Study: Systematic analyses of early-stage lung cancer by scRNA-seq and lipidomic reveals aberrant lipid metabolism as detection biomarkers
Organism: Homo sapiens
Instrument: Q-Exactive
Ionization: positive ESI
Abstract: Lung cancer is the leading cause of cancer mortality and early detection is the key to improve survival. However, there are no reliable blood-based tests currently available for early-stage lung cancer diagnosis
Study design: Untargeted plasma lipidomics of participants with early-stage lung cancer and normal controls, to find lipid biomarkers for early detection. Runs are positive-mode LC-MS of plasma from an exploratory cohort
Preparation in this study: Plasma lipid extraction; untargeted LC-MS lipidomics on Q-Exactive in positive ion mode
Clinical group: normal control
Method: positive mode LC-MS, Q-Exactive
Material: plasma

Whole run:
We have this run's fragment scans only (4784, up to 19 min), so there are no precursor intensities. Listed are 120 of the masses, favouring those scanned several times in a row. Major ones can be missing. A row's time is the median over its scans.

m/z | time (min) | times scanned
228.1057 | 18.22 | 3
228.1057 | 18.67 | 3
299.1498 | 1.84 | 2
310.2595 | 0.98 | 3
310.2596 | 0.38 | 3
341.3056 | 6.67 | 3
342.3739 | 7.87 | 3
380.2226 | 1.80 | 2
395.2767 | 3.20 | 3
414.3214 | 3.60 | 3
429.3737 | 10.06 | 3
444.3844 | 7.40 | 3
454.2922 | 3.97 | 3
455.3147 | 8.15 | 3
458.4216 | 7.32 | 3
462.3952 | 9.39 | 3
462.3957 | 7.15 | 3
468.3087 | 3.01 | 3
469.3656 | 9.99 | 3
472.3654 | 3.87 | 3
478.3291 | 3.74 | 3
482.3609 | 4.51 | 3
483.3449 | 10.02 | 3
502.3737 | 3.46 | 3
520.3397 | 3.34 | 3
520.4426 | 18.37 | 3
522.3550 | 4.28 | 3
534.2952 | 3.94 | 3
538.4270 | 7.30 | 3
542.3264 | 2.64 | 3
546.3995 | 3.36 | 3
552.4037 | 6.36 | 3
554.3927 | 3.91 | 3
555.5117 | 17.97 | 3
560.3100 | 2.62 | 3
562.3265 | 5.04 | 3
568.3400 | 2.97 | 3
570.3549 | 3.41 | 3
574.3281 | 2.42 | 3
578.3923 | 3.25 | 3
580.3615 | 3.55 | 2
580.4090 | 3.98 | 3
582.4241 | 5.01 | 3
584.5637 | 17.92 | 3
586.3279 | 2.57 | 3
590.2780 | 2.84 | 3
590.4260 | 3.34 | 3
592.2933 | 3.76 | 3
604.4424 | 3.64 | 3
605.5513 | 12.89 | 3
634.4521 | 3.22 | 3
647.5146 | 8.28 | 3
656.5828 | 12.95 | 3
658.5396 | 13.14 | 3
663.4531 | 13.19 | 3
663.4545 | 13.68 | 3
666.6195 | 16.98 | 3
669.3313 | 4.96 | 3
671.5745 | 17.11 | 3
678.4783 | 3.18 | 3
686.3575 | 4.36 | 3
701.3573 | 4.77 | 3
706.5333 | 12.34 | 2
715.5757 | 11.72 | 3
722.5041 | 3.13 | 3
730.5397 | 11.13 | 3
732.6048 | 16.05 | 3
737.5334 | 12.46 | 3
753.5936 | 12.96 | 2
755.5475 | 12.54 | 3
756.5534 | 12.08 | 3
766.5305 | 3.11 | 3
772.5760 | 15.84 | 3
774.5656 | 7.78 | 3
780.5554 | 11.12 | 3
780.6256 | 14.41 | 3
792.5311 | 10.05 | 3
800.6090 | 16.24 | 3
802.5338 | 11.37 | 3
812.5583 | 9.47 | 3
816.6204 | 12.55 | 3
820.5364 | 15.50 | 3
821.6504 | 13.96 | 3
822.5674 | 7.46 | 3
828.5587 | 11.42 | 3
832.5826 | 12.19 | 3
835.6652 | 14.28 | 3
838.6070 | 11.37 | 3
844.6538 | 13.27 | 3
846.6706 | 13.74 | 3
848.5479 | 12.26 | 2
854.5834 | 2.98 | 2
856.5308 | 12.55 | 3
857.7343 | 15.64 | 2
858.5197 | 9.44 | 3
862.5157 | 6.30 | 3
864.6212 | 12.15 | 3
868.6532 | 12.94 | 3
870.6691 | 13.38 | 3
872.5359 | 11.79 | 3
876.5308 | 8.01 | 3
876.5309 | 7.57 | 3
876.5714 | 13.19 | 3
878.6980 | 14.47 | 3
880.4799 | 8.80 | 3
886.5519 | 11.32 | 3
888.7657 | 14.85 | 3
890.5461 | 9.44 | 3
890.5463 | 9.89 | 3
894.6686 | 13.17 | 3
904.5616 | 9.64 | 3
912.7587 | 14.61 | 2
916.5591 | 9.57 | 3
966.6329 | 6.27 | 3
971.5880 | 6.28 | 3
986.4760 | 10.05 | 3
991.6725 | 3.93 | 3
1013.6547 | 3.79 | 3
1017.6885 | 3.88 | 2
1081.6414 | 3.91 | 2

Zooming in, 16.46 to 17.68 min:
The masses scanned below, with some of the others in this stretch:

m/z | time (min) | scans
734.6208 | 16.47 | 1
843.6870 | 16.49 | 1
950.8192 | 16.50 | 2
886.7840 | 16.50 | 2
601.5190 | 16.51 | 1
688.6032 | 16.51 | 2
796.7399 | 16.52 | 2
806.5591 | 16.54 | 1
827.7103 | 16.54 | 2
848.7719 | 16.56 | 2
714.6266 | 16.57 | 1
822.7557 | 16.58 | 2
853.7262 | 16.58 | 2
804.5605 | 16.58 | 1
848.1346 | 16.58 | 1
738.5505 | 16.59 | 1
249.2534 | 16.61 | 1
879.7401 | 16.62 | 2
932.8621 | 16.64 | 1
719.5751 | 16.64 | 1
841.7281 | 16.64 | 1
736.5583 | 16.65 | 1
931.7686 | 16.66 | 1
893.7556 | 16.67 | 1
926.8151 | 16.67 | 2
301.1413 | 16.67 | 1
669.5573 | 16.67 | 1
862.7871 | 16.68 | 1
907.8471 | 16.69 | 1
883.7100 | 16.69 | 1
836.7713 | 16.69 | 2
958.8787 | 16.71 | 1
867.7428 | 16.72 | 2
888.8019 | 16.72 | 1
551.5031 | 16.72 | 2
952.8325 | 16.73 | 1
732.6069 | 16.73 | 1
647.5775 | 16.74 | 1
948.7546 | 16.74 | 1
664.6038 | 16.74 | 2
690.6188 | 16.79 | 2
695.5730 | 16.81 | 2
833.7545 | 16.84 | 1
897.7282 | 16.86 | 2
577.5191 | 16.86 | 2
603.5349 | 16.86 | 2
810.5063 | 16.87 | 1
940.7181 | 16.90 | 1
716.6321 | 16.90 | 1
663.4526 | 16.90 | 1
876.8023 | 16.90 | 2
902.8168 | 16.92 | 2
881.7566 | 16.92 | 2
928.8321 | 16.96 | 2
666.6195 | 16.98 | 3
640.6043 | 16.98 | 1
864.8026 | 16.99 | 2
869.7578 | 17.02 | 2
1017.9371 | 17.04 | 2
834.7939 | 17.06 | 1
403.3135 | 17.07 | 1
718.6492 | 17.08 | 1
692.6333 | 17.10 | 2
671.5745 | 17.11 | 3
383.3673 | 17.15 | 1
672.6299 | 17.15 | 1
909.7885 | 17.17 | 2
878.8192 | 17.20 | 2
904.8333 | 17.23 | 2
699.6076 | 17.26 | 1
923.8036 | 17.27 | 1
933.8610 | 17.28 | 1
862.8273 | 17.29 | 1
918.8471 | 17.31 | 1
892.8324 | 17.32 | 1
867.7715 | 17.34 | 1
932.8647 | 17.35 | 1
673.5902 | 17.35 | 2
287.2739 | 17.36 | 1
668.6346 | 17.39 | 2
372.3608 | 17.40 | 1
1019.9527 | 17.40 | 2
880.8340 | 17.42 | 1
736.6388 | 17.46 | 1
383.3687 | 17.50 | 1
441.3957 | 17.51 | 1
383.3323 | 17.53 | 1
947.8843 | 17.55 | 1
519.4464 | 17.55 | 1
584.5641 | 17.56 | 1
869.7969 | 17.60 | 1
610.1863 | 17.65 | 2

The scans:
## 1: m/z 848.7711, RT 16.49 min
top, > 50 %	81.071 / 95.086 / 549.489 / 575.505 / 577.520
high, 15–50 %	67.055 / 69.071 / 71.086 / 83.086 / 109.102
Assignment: Level 3: TG 50:2 | C53H98O6 | [M+NH4]+. Sum composition; the individual chains are not resolved.
Fragment ions: 67.055 C5H7+; 69.071 C5H9+; 71.086 C5H11+; 81.071 C6H9+; 83.086 C6H11+; 95.086 C7H11+; 109.102 C8H13+; 549.489 C35H65O4+; 575.505 C37H67O4+; 577.520 C37H69O4+

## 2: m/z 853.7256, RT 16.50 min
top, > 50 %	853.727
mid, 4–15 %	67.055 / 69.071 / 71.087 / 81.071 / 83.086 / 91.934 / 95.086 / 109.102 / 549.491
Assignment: Comes out with scan 1, and together they fit one molecule, C53H98O6, as [M+NH4]+ there and [M+Na]+ here. The ion is then C53H98NaO6+.
Fragment ions: 67.055 C5H7+; 69.071 C5H9+; 71.087 C5H11+; 81.071 C6H9+; 83.086 C6H11+; 95.086 C7H11+; 109.102 C8H13+; 853.727 C53H98NaO6+ (precursor)

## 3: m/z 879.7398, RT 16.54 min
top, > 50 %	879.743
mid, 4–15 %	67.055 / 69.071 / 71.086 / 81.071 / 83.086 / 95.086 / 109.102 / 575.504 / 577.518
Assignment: Likely formula C55H100O6 ([M+Na]+, ion C55H100NaO6+). (p = 0.89). Likely class: Glycerolipids.
Fragment ions: 67.055 C5H7+; 69.071 C5H9+; 71.086 C5H11+; 81.071 C6H9+; 83.086 C6H11+; 95.086 C7H11+; 109.102 C8H13+; 879.743 C55H100NaO6+ (precursor)

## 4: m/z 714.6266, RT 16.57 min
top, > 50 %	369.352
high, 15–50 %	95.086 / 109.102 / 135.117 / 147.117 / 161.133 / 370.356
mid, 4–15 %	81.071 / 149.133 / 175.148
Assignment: Probably CE 22:6, C49H76O2, as [M+NH4]+. (p = 0.79).
Fragment ions: 81.071 C6H9+; 95.086 C7H11+; 109.102 C8H13+; 135.117 C10H15+; 147.117 C11H15+; 149.133 C11H17+; 161.133 C12H17+; 175.148 C13H19+; 369.352 C27H45+

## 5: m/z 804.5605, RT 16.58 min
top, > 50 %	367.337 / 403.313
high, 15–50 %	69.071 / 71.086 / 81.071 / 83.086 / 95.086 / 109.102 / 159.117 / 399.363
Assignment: By mass alone: 109.102 C8H13+, 95.086 C7H11+, 83.086 C6H11+, 81.071 C6H9+, 71.086 C5H11+, 69.071 C5H9+.

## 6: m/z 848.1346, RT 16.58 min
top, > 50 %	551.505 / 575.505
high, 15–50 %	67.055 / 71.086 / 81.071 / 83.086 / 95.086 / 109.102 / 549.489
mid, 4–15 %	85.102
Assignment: By mass alone: 109.102 C8H13+, 95.086 C7H11+, 85.102 C6H13+, 83.086 C6H11+, 81.071 C6H9+, 71.086 C5H11+, 67.055 C5H7+.

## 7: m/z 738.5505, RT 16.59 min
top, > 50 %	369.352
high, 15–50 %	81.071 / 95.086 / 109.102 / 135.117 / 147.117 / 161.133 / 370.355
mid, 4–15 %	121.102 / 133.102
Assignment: By mass alone: 147.117 C11H15+, 135.117 C10H15+, 133.102 C10H13+, 121.102 C9H13+, 109.102 C8H13+, 95.086 C7H11+, 81.071 C6H9+.

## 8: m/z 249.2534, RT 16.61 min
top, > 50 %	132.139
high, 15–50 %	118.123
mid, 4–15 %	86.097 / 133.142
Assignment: By mass alone: 132.139 C7H18NO+, 118.123 C6H16NO+.

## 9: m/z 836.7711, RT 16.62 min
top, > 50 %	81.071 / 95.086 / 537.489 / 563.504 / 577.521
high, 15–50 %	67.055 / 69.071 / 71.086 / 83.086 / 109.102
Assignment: Lipid: TG 49:1 (C52H98O6, [M+NH4]+).
Fragment ions: 67.055 C5H7+; 69.071 C5H9+; 71.086 C5H11+; 81.071 C6H9+; 83.086 C6H11+; 95.086 C7H11+; 109.102 C8H13+; 537.489 C34H65O4+; 563.504 C36H67O4+; 577.521 C37H69O4+

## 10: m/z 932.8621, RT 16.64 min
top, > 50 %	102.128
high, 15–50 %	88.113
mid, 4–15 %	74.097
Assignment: Best ion formula, uncertain: C59H114NO6+. (p = 0.80)

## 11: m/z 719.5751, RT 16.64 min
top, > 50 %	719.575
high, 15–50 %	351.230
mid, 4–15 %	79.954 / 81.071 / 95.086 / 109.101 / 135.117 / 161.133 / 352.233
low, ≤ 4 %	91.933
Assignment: Probably CE 22:6, C49H76O2, as [M+Na]+. A better scan would help confirm this. (p = 0.73).
Fragment ions: 81.071 C6H9+; 95.086 C7H11+; 109.101 C8H13+; 135.117 C10H15+; 161.133 C12H17+; 351.230 C22H32NaO2+; 719.575 C49H76NaO2+ (precursor)

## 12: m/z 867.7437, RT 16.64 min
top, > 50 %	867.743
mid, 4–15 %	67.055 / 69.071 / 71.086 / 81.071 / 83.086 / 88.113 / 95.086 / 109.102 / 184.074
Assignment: By mass alone: 109.102 C8H13+, 95.086 C7H11+, 88.113 C5H14N+, 83.086 C6H11+, 81.071 C6H9+, 71.086 C5H11+, 69.071 C5H9+, 67.055 C5H7+.

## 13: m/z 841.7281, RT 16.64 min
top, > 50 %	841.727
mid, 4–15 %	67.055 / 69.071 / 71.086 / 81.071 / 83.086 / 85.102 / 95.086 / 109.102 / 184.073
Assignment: Comes out with scan 9, and together they fit one molecule, C52H98O6, as [M+NH4]+ there and [M+Na]+ here. Going by this scan only: By mass alone: 109.102 C8H13+, 95.086 C7H11+, 85.102 C6H13+, 83.086 C6H11+, 81.071 C6H9+, 71.086 C5H11+, 69.071 C5H9+, 67.055 C5H7+.

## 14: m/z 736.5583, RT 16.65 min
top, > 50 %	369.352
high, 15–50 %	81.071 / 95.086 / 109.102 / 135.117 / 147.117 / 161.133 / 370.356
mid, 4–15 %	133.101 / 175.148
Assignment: By mass alone: 135.117 C10H15+, 109.102 C8H13+, 95.086 C7H11+, 81.071 C6H9+.

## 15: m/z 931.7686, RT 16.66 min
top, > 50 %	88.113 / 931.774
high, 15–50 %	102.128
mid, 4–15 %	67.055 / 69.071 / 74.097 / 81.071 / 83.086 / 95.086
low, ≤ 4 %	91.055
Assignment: Ion formula C59H104NaO6+; adduct and structure open. This ion alone may not settle the call. Much of the strong signal is not assigned to this ion.

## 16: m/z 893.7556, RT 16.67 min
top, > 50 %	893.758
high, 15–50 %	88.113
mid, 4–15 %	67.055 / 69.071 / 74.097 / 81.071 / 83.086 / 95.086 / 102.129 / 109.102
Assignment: Ion formula C56H102NaO6+; adduct and structure open. (p = 0.94).
Fragment ions: 67.055 C5H7+; 69.071 C5H9+; 81.071 C6H9+; 83.086 C6H11+; 95.086 C7H11+; 109.102 C8H13+; 893.758 C56H102NaO6+ (precursor)

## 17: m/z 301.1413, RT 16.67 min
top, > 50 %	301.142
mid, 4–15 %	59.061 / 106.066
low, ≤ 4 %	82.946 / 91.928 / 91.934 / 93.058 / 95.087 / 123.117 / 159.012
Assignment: Best ion formula, uncertain: C16H22NaO4+. A better scan would help confirm this.

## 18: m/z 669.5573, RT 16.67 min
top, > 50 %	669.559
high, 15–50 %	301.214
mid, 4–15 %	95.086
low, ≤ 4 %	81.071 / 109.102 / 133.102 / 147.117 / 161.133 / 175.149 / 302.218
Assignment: A weak lead: CE 18:3, C45H74O2, [M+Na]+. (p = 0.54).
Fragment ions: 81.071 C6H9+; 95.086 C7H11+; 109.102 C8H13+; 133.102 C10H13+; 147.117 C11H15+; 161.133 C12H17+; 175.149 C13H19+; 301.214 C18H30NaO2+; 669.559 C45H74NaO2+ (precursor)

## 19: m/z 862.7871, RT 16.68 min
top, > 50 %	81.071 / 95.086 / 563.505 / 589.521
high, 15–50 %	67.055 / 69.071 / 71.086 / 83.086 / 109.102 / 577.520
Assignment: triacylglycerol; TG 51:2; C54H100O6; [M+NH4]+.
Fragment ions: 67.055 C5H7+; 69.071 C5H9+; 71.086 C5H11+; 81.071 C6H9+; 83.086 C6H11+; 95.086 C7H11+; 109.102 C8H13+; 563.505 C36H67O4+; 577.520 C37H69O4+; 589.521 C38H69O4+

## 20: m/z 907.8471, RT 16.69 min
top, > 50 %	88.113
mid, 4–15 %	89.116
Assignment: Ion formula C56H111N2O6+; adduct and structure open. This ion alone may not settle the call. (p = 0.92).
Fragment ions: 88.113 C5H14N+

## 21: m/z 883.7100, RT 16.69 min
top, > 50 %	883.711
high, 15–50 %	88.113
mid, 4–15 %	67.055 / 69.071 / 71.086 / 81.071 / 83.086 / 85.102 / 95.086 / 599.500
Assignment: Appears at about the same time as scan 19, and together they fit one molecule, C54H100O6, as [M+NH4]+ there and [M+K]+ here. From this scan alone: By mass alone: 95.086 C7H11+, 88.113 C5H14N+, 85.102 C6H13+, 83.086 C6H11+, 81.071 C6H9+, 71.086 C5H11+, 69.071 C5H9+, 67.055 C5H7+.

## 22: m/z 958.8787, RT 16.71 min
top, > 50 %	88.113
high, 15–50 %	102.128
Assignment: Best ion formula, uncertain: C61H116NO6+. A better scan would help confirm this. (p = 0.78)

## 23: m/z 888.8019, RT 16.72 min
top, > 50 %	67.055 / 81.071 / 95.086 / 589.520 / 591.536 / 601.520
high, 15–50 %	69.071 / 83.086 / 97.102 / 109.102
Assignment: Level 3: TG 53:3 | C56H102O6 | [M+NH4]+.
Fragment ions: 67.055 C5H7+; 69.071 C5H9+; 81.071 C6H9+; 83.086 C6H11+; 95.086 C7H11+; 97.102 C7H13+; 109.102 C8H13+; 589.520 C38H69O4+; 591.536 C38H71O4+; 601.520 C39H69O4+

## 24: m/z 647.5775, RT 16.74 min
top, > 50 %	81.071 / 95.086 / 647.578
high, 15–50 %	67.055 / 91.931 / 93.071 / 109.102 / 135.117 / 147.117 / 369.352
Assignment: Elutes with scan 18, and the two masses fit one molecule, C45H74O2, as [M+Na]+ there and [M+H]+ here. A weak lead: CE 18:3, C45H74O2, [M+H]+. (p = 0.57).
Fragment ions: 67.055 C5H7+; 81.071 C6H9+; 93.071 C7H9+; 95.086 C7H11+; 109.102 C8H13+; 135.117 C10H15+; 147.117 C11H15+; 369.352 C27H45+; 647.578 C45H75O2+ (precursor)

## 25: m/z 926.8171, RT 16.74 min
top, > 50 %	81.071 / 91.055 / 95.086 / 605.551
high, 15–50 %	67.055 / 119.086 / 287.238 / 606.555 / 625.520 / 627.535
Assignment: Lipid: TG 56:5 (C59H104O6, [M+NH4]+).
Fragment ions: 67.055 C5H7+; 81.071 C6H9+; 91.055 C7H7+; 95.086 C7H11+; 119.086 C9H11+; 287.238 C20H31O+; 605.551 C39H73O4+; 625.520 C41H69O4+; 627.535 C41H71O4+

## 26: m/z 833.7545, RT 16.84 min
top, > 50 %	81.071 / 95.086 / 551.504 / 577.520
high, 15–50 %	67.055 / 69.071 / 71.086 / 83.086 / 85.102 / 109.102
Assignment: C53H100O6, [M+H]+: TG 50:1 or an isomer (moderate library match). Only the total of carbons and double bonds is known.
Fragment ions: 69.071 C5H9+; 71.086 C5H11+; 81.071 C6H9+; 83.086 C6H11+; 85.102 C6H13+; 95.086 C7H11+; 109.102 C8H13+; 551.504 C35H67O4+; 577.520 C37H69O4+

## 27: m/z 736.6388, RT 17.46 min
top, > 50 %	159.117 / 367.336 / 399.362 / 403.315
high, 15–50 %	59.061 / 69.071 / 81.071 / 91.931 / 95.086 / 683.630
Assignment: By mass alone: 95.086 C7H11+, 81.071 C6H9+, 69.071 C5H9+, 59.061 C2H7N2+.

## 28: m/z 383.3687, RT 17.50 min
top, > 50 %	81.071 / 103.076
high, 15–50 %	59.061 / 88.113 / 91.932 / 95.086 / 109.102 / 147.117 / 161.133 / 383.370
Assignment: Ion formula C28H47+; adduct and structure open. (p = 0.97). Likely class: Steroids and steroid derivatives. A better scan would help confirm this.
Fragment ions: 81.071 C6H9+; 95.086 C7H11+; 109.102 C8H13+; 147.117 C11H15+; 161.133 C12H17+; 383.370 C28H47+ (precursor)
Structure candidates, most likely first: Campesterol, CC(C)C(C)CCC(C)C1CCC2C3CC=C4CC(O)CCC4(C)C3CCC12C as [M+H-H2O]+: 23%; 6alpha-hydroxycampestanol, CC(C)C(C)CCC(C)C1CCC2C3CC(O)C4CC(O)CCC4(C)C3CCC12C as [M+H-2H2O]+: 3%; other: 74%

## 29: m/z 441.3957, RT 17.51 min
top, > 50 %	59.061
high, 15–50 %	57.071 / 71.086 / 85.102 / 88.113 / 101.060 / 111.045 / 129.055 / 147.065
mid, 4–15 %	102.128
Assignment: Likely formula C27H52O4 ([M+H]+, ion C27H53O4+). (p = 0.90). Likely class: Fatty Acyls.
Fragment ions: 57.071 C4H9+; 71.086 C5H11+; 85.102 C6H13+; 101.060 C5H9O2+; 111.045 C6H7O2+; 129.055 C6H9O3+; 147.065 C6H11O4+
Structure candidates for C27H52O4 [M+H]+, most likely first: CCCCCCCCCCCCCOC(=O)CCCCC(=O)OCCCCCCCC (in silico): 14%; other: 86%

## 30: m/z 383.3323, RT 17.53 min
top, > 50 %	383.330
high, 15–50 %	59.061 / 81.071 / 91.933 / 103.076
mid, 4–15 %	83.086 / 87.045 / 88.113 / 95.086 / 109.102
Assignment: Best ion formula, uncertain: C27H43O+. A better scan would help confirm this. (p = 0.86).
Fragment ions: 81.071 C6H9+; 83.086 C6H11+; 95.086 C7H11+; 109.102 C8H13+; 383.330 C27H43O+ (precursor)

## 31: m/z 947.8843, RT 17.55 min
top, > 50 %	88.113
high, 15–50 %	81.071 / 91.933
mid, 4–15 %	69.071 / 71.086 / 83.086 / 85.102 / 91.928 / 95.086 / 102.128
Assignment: Best ion formula, uncertain: C59H115N2O6+. This ion alone may not settle the call. (p = 0.81).
Fragment ions: 69.071 C5H9+; 71.086 C5H11+; 81.071 C6H9+; 83.086 C6H11+; 85.102 C6H13+; 88.113 C5H14N+; 95.086 C7H11+; 102.128 C6H16N+

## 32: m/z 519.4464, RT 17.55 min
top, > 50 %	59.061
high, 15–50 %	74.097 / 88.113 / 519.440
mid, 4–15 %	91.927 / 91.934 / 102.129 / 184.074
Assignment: By mass alone: 102.129 C6H16N+, 88.113 C5H14N+, 74.097 C4H12N+, 59.061 C2H7N2+.

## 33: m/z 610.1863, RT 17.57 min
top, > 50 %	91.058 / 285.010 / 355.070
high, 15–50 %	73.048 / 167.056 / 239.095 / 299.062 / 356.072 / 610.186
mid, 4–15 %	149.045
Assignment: Likely siloxane background ion. (p = 0.95)

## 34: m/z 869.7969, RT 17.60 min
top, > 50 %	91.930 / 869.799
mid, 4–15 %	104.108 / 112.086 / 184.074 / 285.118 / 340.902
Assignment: Ion formula C55H106NaO5+; adduct and structure open. This ion alone may not settle the call.

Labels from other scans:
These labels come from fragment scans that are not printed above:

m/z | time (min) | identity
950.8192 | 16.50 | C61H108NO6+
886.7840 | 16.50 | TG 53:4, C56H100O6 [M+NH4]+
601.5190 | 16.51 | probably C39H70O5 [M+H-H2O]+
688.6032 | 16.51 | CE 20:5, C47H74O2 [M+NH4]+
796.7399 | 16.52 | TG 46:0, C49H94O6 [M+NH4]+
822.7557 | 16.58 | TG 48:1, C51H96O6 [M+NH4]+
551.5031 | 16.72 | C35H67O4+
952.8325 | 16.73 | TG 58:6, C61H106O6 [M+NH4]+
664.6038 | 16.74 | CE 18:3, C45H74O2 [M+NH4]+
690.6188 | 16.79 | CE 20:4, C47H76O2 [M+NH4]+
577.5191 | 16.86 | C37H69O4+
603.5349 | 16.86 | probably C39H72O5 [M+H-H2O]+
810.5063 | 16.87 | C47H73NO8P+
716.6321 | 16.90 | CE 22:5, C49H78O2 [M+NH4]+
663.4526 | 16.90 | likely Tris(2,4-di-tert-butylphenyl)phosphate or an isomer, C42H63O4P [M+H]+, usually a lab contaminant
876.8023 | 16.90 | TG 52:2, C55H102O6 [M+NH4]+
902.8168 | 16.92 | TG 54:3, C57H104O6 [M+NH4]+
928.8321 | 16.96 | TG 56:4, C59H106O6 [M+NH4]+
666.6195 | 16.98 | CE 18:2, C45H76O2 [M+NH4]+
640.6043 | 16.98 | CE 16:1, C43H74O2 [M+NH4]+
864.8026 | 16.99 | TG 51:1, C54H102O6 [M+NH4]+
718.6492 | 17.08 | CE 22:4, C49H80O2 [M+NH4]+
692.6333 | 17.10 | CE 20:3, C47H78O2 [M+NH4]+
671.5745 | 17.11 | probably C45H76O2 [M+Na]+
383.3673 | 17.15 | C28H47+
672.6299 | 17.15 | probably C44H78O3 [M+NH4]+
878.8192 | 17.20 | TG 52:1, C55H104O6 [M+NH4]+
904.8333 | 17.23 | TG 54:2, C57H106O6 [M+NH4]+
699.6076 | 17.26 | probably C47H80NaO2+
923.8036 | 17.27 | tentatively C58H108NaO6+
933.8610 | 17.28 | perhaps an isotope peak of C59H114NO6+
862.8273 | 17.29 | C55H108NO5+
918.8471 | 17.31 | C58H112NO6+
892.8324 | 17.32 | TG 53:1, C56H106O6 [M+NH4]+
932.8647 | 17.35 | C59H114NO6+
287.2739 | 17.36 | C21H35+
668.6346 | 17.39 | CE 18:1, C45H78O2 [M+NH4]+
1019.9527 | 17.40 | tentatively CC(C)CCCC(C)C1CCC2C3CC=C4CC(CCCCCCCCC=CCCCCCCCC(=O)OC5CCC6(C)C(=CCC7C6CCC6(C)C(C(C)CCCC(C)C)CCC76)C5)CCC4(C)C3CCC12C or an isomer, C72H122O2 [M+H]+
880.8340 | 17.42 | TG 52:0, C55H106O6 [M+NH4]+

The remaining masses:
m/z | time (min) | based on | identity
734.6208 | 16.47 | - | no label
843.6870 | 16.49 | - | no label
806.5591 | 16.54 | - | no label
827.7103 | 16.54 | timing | probably [M+Na]+ of the molecule that gives 822.7557 (TG 48:1)
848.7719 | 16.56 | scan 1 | TG 50:2, C53H98O6 [M+NH4]+
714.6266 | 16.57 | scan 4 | likely CE 22:6, C49H76O2 [M+NH4]+
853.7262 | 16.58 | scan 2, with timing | probably [M+Na]+ of the molecule that gives 848.7719 (TG 50:2)
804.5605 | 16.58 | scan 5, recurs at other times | no label (perhaps background, or a peak's tail)
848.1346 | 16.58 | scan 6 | no label
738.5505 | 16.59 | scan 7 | no label
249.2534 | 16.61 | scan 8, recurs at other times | no label (perhaps background, or a peak's tail)
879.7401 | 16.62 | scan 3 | probably C55H100O6 [M+Na]+
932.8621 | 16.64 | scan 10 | tentatively C59H114NO6+
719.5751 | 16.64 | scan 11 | likely CE 22:6, C49H76O2 [M+Na]+
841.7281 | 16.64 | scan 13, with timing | probably [M+Na]+ of the molecule that gives 836.7713 (TG 49:1)
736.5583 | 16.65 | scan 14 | no label
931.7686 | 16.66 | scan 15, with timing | probably [M+Na]+ of the molecule that gives 926.8151 (TG 56:5)
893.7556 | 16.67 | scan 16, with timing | probably [M+Na]+ of the molecule that gives 888.8019 (TG 53:3)
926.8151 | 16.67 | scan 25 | TG 56:5, C59H104O6 [M+NH4]+
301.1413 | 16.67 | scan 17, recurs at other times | tentatively C16H22NaO4+ (perhaps background, or a peak's tail)
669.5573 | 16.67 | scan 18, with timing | probably [M+Na]+ of the molecule that gives 664.6038 (CE 18:3)
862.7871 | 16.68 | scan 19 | TG 51:2, C54H100O6 [M+NH4]+
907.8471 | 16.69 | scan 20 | probably C56H111N2O6+
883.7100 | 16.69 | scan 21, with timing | probably [M+K]+ of the molecule that gives 862.7871 (TG 51:2)
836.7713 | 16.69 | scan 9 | TG 49:1, C52H98O6 [M+NH4]+
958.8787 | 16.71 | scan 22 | tentatively C61H116NO6+
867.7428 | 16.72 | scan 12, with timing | probably [M+Na]+ of the molecule that gives 862.7871 (TG 51:2)
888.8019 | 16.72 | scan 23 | TG 53:3, C56H102O6 [M+NH4]+
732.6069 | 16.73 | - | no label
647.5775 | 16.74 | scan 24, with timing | probably [M+H]+ of the molecule that gives 664.6038 (CE 18:3)
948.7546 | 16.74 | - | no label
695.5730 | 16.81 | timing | probably [M+Na]+ of the molecule that gives 690.6188 (CE 20:4)
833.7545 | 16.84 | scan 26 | tentatively TG 50:1 or an isomer, C53H100O6 [M+H]+
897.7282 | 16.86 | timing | probably [M+K]+ of the molecule that gives 876.8023 (TG 52:2)
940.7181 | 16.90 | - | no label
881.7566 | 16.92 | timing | probably [M+Na]+ of the molecule that gives 876.8023 (TG 52:2)
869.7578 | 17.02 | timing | probably [M+Na]+ of the molecule that gives 864.8026 (TG 51:1)
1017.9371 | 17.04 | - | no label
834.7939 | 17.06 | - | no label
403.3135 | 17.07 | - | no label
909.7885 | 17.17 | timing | probably [M+Na]+ of the molecule that gives 904.8333 (TG 54:2)
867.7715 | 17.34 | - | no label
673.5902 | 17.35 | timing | probably [M+Na]+ of the molecule that gives 668.6346 (CE 18:1)
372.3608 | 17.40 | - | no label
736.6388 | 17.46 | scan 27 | no label
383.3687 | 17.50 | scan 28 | probably C28H47+
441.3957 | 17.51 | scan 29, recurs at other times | probably C27H52O4 [M+H]+ (perhaps background, or a peak's tail)
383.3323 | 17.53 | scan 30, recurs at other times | tentatively C27H43O+ (perhaps background, or a peak's tail)
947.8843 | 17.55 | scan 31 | tentatively C59H115N2O6+
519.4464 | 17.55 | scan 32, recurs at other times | no label (perhaps background, or a peak's tail)
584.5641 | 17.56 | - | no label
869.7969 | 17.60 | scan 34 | probably C55H106NaO5+
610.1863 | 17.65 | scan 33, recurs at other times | probably a siloxane background ion (perhaps background, or a peak's tail)

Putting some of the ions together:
- At 16.56 min, 2 masses probably come from one molecule, TG 50:2 (C53H98O6): 848.7719 [M+NH4]+ and 853.7262 [M+Na]+.
- At 16.58 min, 2 masses probably come from one molecule, TG 48:1 (C51H96O6): 822.7557 [M+NH4]+ and 827.7103 [M+Na]+.
- At 16.67 min, 2 masses probably come from one molecule, TG 56:5 (C59H104O6): 926.8151 [M+NH4]+ and 931.7686 [M+Na]+.
- At 16.68 min, 3 masses probably come from one molecule, TG 51:2 (C54H100O6): 862.7871 [M+NH4]+, 867.7428 [M+Na]+ and 883.7100 [M+K]+.
- At 16.69 min, 2 masses probably come from one molecule, TG 49:1 (C52H98O6): 836.7713 [M+NH4]+ and 841.7281 [M+Na]+.
- At 16.72 min, 2 masses probably come from one molecule, TG 53:3 (C56H102O6): 888.8019 [M+NH4]+ and 893.7556 [M+Na]+.
- At 16.74 min, 3 masses probably come from one molecule, CE 18:3 (C45H74O2): 664.6038 [M+NH4]+, 647.5775 [M+H]+ and 669.5573 [M+Na]+.
- At 16.79 min, 2 masses probably come from one molecule, CE 20:4 (C47H76O2): 690.6188 [M+NH4]+ and 695.5730 [M+Na]+.
- At 16.90 min, 3 masses probably come from one molecule, TG 52:2 (C55H102O6): 876.8023 [M+NH4]+, 881.7566 [M+Na]+ and 897.7282 [M+K]+.
- At 16.99 min, 2 masses probably come from one molecule, TG 51:1 (C54H102O6): 864.8026 [M+NH4]+ and 869.7578 [M+Na]+.
- At 17.23 min, 2 masses probably come from one molecule, TG 54:2 (C57H106O6): 904.8333 [M+NH4]+ and 909.7885 [M+Na]+.
- At 17.39 min, 2 masses probably come from one molecule, CE 18:1 (C45H78O2): 668.6346 [M+NH4]+ and 673.5902 [M+Na]+.